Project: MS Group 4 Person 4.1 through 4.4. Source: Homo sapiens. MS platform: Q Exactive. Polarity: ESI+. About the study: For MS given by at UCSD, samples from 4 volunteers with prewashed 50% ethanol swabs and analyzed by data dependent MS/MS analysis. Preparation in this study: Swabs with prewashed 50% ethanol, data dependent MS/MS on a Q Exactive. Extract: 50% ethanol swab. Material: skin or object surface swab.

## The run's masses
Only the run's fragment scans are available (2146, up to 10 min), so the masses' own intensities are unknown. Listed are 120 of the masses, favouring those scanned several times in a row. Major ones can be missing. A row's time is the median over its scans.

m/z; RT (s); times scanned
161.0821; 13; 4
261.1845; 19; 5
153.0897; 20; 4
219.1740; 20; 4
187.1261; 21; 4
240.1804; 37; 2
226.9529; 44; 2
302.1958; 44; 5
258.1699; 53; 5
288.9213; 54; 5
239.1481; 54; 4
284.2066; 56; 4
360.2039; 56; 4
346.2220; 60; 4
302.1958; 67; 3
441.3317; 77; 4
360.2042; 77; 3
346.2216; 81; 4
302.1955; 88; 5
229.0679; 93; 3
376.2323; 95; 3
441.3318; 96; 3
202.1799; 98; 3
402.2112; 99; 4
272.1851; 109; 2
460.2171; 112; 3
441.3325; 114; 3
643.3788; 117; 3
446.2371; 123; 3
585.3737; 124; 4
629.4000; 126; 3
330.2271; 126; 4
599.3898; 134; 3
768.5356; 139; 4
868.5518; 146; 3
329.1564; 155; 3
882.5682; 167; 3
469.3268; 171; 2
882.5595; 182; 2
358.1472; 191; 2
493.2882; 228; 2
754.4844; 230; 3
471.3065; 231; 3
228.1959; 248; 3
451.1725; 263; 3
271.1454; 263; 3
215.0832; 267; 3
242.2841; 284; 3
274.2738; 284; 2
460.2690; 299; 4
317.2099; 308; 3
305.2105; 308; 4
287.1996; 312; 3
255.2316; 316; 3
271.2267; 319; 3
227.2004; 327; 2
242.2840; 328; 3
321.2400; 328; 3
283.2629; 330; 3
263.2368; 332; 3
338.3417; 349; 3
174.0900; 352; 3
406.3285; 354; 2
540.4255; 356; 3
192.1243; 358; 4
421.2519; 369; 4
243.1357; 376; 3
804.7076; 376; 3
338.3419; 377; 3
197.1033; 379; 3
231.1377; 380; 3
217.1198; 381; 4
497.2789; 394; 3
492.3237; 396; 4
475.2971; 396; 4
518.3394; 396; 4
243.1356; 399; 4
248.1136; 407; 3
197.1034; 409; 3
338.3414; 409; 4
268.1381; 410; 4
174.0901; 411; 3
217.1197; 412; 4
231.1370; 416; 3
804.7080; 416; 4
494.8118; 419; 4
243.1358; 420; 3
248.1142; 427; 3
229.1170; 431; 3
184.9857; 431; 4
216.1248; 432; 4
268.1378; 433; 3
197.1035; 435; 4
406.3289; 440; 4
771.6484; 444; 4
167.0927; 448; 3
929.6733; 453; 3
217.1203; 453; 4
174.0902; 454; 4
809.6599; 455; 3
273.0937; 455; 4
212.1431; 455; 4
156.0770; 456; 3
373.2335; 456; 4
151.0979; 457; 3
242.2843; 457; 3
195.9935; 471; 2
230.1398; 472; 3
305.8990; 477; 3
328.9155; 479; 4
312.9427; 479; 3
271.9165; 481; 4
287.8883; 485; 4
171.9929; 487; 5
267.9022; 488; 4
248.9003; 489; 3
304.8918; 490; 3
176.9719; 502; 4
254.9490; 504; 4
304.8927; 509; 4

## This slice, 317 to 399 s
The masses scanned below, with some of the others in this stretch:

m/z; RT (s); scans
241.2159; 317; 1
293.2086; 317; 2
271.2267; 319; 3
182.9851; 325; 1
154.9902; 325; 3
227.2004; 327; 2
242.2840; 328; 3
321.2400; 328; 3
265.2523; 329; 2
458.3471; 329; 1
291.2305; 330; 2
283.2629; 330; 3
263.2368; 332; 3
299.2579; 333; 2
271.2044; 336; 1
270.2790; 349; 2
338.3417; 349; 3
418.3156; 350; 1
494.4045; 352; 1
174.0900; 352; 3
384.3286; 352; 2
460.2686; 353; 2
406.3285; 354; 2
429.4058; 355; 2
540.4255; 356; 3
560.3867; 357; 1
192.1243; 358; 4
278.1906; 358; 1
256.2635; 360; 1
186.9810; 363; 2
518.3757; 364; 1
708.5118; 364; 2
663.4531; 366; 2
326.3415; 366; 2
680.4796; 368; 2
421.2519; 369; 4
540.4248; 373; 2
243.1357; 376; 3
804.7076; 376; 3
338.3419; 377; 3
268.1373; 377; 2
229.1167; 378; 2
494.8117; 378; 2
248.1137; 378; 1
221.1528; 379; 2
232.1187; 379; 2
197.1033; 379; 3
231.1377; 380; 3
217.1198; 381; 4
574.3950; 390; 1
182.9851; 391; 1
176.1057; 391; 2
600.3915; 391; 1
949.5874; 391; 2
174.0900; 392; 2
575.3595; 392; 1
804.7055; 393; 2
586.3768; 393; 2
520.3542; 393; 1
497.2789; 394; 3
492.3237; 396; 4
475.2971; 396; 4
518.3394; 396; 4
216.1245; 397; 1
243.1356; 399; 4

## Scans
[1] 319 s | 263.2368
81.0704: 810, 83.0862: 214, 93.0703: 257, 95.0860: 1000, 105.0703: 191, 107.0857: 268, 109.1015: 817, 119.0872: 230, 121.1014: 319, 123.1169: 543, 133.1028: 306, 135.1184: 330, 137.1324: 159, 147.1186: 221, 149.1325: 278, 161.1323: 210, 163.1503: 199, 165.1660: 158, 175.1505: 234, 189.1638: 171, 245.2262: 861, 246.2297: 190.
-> Ranked ion formulas (unconfirmed): C18H31O+, score 0.97. Under C18H31O+: assigned product ions: 245.2262 C18H29+, 189.1638 C14H21+, 161.1323 C12H17+, 149.1325 C11H17+, 137.1324 C10H17+, 121.1014 C9H13+, 109.1015 C8H13+, 107.0857 C8H11+, 105.0703 C8H9+, 95.0860 C7H11+, 93.0703 C7H9+, 83.0862 C6H11+, 81.0704 C6H9+. Mass differences fit H2O to 245.2262.

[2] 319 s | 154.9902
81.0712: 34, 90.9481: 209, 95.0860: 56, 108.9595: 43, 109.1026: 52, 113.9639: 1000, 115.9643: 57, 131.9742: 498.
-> Reads as iron adduct ion (FeC4H7N2O+). Confidence 0.92.

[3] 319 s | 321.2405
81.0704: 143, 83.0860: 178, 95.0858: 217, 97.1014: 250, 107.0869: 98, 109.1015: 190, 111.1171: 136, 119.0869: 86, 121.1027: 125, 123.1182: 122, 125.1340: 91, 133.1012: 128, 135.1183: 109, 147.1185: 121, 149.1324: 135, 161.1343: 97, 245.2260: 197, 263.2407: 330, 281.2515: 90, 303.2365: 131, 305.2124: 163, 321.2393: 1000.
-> The ion is C18H34NaO3+. This ion alone may not settle the call.

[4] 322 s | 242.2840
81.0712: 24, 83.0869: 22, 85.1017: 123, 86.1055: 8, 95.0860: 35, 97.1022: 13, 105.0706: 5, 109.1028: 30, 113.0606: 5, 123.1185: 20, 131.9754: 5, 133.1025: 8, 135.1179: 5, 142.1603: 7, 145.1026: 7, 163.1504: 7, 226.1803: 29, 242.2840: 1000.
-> Ion formula probably C16H36N+. A better scan would help confirm this.

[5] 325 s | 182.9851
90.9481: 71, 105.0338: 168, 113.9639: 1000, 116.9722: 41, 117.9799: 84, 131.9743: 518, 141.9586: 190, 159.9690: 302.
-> Likely inorganic or metal-containing ion. Confidence 0.80.

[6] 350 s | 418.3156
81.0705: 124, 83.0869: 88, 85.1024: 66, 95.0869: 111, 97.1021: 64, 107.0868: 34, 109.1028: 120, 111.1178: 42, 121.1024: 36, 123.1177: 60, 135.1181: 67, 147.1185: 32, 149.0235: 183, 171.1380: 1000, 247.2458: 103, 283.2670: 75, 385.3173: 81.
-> Ranked ion formulas (unconfirmed): C22H44NO6+, score 0.27. Low-mass fragments fit 81.0705 C6H9+.

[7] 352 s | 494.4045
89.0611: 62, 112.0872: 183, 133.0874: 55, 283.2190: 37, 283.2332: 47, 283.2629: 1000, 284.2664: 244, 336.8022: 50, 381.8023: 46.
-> Ion formula probably C26H56NO7+. A better scan would help confirm this. Some main peaks are unassigned, so the spectrum may be mixed.

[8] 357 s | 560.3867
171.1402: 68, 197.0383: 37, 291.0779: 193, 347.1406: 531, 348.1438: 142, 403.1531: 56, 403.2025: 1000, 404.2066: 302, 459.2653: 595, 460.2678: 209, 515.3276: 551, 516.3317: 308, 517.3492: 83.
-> Ranked ion formulas (unconfirmed): C33H55NO4P+, score 0.13.

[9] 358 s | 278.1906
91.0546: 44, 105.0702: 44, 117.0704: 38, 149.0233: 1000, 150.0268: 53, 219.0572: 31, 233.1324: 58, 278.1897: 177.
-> The ion is C20H24N+. Some main peaks are unassigned, so the spectrum may be mixed.

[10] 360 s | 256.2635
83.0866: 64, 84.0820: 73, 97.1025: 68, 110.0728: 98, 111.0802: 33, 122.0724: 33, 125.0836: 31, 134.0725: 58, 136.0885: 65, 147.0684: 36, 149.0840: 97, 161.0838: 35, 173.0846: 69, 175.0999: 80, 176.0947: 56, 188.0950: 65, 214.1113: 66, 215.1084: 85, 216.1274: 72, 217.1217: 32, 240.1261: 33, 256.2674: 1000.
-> Unknown.

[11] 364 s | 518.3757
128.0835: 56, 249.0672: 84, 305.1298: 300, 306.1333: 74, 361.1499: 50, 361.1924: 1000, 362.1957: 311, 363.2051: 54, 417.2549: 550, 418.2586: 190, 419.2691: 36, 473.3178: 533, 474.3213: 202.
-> Ranked ion formulas (unconfirmed): C31H53NO3P+, score 0.13. Mass differences fit C2H7N to 473.3178.

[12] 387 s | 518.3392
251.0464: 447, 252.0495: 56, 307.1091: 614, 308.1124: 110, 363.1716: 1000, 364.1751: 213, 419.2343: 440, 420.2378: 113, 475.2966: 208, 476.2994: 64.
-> Ion formula probably C30H49NO4P+. Confidence 0.70.
Peak formulas, by exact mass: 475.2966 C28H44O4P+ loss of C2H5N; 419.2343 C24H36O4P+ loss of C6H13N; 363.1716 C20H28O4P+ loss of C10H21N; 307.1091 C16H20O4P+; 251.0464 C12H12O4P+

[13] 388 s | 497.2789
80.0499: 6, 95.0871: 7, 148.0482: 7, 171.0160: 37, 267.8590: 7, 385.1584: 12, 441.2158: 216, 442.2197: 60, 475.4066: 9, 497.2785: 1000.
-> Likely formula C28H43O4P ([M+Na]+, ion C28H43NaO4P+). Confidence 0.84. Class: Organic phosphoric acids and derivatives. This ion alone may not settle the call.
Peak formulas, by exact mass: 497.2785 C28H43NaO4P+ precursor; 441.2158 C24H35NaO4P+ loss of C4H8

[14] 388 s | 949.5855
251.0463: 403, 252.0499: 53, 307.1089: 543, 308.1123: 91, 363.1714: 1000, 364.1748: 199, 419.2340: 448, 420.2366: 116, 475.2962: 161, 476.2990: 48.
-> Ion formula probably C56H87O8P2+. Confidence 0.68.
Peak formulas, by exact mass: 251.0463 C12H12O4P+

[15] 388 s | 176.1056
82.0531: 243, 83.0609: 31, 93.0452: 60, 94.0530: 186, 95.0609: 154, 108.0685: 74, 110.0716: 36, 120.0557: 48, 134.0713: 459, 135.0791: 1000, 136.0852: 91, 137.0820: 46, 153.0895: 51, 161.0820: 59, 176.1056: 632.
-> Low-mass fragments fit 134.0713 C7H8N3+.

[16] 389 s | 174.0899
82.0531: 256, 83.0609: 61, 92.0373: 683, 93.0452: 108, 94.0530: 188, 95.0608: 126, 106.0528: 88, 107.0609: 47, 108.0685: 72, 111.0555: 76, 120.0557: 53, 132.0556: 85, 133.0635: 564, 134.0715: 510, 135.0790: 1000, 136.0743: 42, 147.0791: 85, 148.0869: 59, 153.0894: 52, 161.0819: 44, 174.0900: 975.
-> Low-mass fragments fit 134.0715 C7H8N3+, 132.0556 C7H6N3+, 120.0557 C6H6N3+, 95.0608 C5H7N2+.

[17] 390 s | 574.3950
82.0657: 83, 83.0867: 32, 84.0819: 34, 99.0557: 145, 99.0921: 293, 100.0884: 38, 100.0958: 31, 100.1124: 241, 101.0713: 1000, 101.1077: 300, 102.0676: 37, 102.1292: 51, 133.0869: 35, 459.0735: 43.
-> Low-mass fragments fit 101.1077 C5H13N2+, 101.0713 C4H9N2O+, 100.1124 C6H14N+, 99.0921 C5H11N2+, 99.0557 C4H7N2O+, 82.0657 C5H8N+.

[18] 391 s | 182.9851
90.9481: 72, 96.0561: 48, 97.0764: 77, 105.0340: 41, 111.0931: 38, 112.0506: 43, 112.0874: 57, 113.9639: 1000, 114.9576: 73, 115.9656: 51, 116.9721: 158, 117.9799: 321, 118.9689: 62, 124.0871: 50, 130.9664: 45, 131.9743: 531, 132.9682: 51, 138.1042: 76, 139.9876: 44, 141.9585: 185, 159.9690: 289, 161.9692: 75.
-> Likely inorganic or metal-containing ion. Confidence 0.80.

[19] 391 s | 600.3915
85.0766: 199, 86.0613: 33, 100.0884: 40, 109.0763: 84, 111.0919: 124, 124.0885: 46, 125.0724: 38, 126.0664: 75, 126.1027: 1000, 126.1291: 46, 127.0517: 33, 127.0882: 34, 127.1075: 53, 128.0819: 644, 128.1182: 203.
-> Low-mass fragments fit 128.1182 C6H14N3+, 128.0819 C5H10N3O+, 126.1027 C6H12N3+, 126.0664 C5H8N3O+, 111.0919 C6H11N2+, 109.0763 C6H9N2+, 85.0766 C4H9N2+.

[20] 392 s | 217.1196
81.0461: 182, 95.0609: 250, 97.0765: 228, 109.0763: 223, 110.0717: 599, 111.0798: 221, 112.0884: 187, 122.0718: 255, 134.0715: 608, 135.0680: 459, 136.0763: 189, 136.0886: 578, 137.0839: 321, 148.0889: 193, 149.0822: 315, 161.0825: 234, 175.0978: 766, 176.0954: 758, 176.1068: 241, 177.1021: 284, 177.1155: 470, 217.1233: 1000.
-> Low-mass fragments fit 161.0825 C8H9N4+, 149.0822 C7H9N4+, 134.0715 C7H8N3+, 122.0718 C6H8N3+, 110.0717 C5H8N3+, 109.0763 C6H9N2+, 97.0765 C5H9N2+, 95.0609 C5H7N2+. Commonly read as 110.0717 (histidine immonium), though other structures fit.

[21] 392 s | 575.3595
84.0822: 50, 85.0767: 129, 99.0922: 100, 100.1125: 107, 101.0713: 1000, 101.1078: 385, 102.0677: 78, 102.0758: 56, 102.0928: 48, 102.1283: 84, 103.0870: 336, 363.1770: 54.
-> Low-mass fragments fit 103.0870 C4H11N2O+, 102.1283 C6H16N+, 101.1078 C5H13N2+, 101.0713 C4H9N2O+, 100.1125 C6H14N+, 99.0922 C5H11N2+, 85.0767 C4H9N2+.

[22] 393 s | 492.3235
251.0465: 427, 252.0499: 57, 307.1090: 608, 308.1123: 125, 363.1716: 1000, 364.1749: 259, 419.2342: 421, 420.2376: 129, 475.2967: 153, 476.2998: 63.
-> Elutes with scan 13, and the two masses fit one molecule, C28H43O4P, as [M+Na]+ there and [M+NH4]+ here. [M+NH4]+ of C28H43O4P; best candidate, uncertain: bis(2,4-ditert-butylphenyl) hydrogen phosphate, CC(C)(C)c1ccc(OP(=O)(O)Oc2ccc(C(C)(C)C)cc2C(C)(C)C)c(C(C)(C)C)c1. Confidence 0.64. Class: Organic phosphoric acids and derivatives.
Peak formulas, by exact mass: 475.2967 C28H44O4P+ loss of NH3; 419.2342 C24H36O4P+ loss of C4H11N; 363.1716 C20H28O4P+ loss of C8H19N; 307.1090 C16H20O4P+ loss of C12H27N; 251.0465 C12H12O4P+
Possible structures for C28H43O4P [M+NH4]+ (probability): bis(2,4-ditert-butylphenyl) hydrogen phosphate, CC(C)(C)c1ccc(OP(=O)(O)Oc2ccc(C(C)(C)C)cc2C(C)(C)C)c(C(C)(C)C)c1, p=0.64; bis(2,6-ditert-butylphenyl) hydrogen phosphate, CC(C)(C)c1cccc(C(C)(C)C)c1OP(=O)(O)Oc1c(C(C)(C)C)cccc1C(C)(C)C, p=0.04; bis(3,5-ditert-butylphenyl) hydrogen phosphate, CC(C)(C)c1cc(OP(=O)(O)Oc2cc(C(C)(C)C)cc(C(C)(C)C)c2)cc(C(C)(C)C)c1, p=0.03; something else, p=0.29

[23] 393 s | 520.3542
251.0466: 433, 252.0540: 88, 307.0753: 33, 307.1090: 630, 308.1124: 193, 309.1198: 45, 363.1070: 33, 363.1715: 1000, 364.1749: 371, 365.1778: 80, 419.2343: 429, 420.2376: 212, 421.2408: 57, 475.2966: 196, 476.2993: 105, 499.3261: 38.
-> [M+NH4]+ of C30H47O4P; best candidate, uncertain: bis(2,4-ditert-butylphenyl) ethyl phosphate, CCOP(=O)(Oc1ccc(C(C)(C)C)cc1C(C)(C)C)Oc1ccc(C(C)(C)C)cc1C(C)(C)C. Confidence 0.67.
Peak formulas, by exact mass: 475.2966 C28H44O4P+ loss of C2H7N; 419.2343 C24H36O4P+ loss of C6H15N; 363.1715 C20H28O4P+ loss of C10H23N; 307.1090 C16H20O4P+; 251.0466 C12H12O4P+
Possible structures for C30H47O4P [M+NH4]+ (probability): bis(2,4-ditert-butylphenyl) ethyl phosphate, CCOP(=O)(Oc1ccc(C(C)(C)C)cc1C(C)(C)C)Oc1ccc(C(C)(C)C)cc1C(C)(C)C, p=0.67; something else, p=0.33

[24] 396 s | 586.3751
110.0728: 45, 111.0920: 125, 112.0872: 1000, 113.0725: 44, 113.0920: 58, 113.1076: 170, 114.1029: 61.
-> Ranked ion formulas (unconfirmed): C35H48N5O3+, score 0.08. Low-mass fragments fit 114.1029 C5H12N3+, 113.1076 C6H13N2+, 112.0872 C5H10N3+, 111.0920 C6H11N2+.

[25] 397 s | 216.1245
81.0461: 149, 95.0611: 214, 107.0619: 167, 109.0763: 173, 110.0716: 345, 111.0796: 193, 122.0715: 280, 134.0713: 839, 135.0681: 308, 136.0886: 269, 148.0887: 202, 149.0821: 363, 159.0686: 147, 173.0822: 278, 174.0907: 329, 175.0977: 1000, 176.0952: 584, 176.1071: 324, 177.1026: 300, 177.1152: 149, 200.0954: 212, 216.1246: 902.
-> Ion formula probably C11H14N5+. This spectrum alone may not be enough to confirm it.

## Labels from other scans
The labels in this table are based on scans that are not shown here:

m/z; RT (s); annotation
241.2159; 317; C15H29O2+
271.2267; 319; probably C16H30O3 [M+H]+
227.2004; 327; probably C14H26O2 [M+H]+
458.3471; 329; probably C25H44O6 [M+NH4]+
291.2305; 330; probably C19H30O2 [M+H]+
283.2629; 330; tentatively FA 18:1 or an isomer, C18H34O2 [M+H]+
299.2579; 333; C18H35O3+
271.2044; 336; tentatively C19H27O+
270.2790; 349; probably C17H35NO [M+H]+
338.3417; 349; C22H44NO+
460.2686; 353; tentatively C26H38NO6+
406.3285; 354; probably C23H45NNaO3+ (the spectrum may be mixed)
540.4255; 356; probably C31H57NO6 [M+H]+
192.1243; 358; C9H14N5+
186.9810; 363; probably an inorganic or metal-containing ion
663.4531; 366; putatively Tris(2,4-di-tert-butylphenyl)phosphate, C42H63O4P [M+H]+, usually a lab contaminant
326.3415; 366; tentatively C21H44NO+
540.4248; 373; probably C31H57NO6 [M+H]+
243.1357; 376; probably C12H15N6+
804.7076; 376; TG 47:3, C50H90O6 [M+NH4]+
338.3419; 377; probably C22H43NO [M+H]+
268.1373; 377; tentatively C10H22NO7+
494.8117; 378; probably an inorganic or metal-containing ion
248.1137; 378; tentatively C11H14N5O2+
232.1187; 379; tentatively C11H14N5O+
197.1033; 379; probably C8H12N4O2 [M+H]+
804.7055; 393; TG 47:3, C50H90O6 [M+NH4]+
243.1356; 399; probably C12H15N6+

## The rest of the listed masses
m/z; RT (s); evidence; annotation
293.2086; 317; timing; probably [M+Na]+ of the molecule that gives 271.2267 (C16H30O3)
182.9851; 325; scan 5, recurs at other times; probably an inorganic or metal-containing ion (perhaps background, or a peak's tail)
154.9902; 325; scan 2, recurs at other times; probably an iron adduct ion (perhaps background, or a peak's tail)
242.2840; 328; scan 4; tentatively C16H36N+
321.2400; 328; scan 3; probably C18H34NaO3+
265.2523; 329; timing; probably [M+H-H2O]+ of the molecule that gives 283.2629 (tentatively FA 18:1 or an isomer)
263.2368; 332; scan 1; unknown
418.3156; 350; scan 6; unknown
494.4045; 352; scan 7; tentatively C26H56NO7+ (the spectrum may be mixed)
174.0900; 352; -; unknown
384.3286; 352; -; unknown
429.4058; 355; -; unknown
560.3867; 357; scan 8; unknown
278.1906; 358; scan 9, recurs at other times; probably C20H24N+ (the spectrum may be mixed) (perhaps background, or a peak's tail)
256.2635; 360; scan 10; unknown
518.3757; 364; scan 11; unknown
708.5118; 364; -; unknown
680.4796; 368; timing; probably [M+NH4]+ of the molecule that gives 663.4531 (putatively Tris(2,4-di-tert-butylphenyl)phosphate), usually a lab contaminant
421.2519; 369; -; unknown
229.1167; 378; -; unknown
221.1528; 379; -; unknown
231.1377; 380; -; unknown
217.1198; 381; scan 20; unknown
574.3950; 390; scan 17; unknown
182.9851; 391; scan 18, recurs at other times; probably an inorganic or metal-containing ion (perhaps background, or a peak's tail)
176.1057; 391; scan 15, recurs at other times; unknown (perhaps background, or a peak's tail)
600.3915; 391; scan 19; unknown
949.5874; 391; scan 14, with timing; probably [2M+H]+ of the molecule that gives 492.3237 (C28H43O4P), usually a lab contaminant
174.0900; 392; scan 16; unknown
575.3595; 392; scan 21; unknown
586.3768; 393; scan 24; unknown
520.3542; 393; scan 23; tentatively bis(2,4-ditert-butylphenyl) ethyl phosphate, C30H47O4P [M+NH4]+, usually a lab contaminant
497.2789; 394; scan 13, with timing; probably [M+Na]+ of the molecule that gives 492.3237 (C28H43O4P), usually a lab contaminant
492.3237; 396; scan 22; tentatively bis(2,4-ditert-butylphenyl) hydrogen phosphate, C28H43O4P [M+NH4]+, usually a lab contaminant
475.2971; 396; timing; probably [M+H]+ of the molecule that gives 492.3237 (C28H43O4P), usually a lab contaminant
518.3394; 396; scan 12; tentatively C30H49NO4P+
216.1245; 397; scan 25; tentatively C11H14N5+

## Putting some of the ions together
- At 319 s, 2 masses probably come from one molecule, C16H30O3: 271.2267 [M+H]+ and 293.2086 [M+Na]+.
- At 330 s, 2 masses probably come from one molecule, tentatively FA 18:1 or an isomer (C18H34O2): 283.2629 [M+H]+ and 265.2523 [M+H-H2O]+.
- At 366 s, 2 masses probably come from one molecule, putatively Tris(2,4-di-tert-butylphenyl)phosphate (C42H63O4P), usually a lab contaminant: 663.4531 [M+H]+ and 680.4796 [M+NH4]+.
- At 396 s, 4 masses probably come from one molecule, tentatively bis(2,4-ditert-butylphenyl) hydrogen phosphate (C28H43O4P), usually a lab contaminant: 492.3237 [M+NH4]+, 475.2971 [M+H]+, 497.2789 [M+Na]+ and 949.5874 [2M+H]+.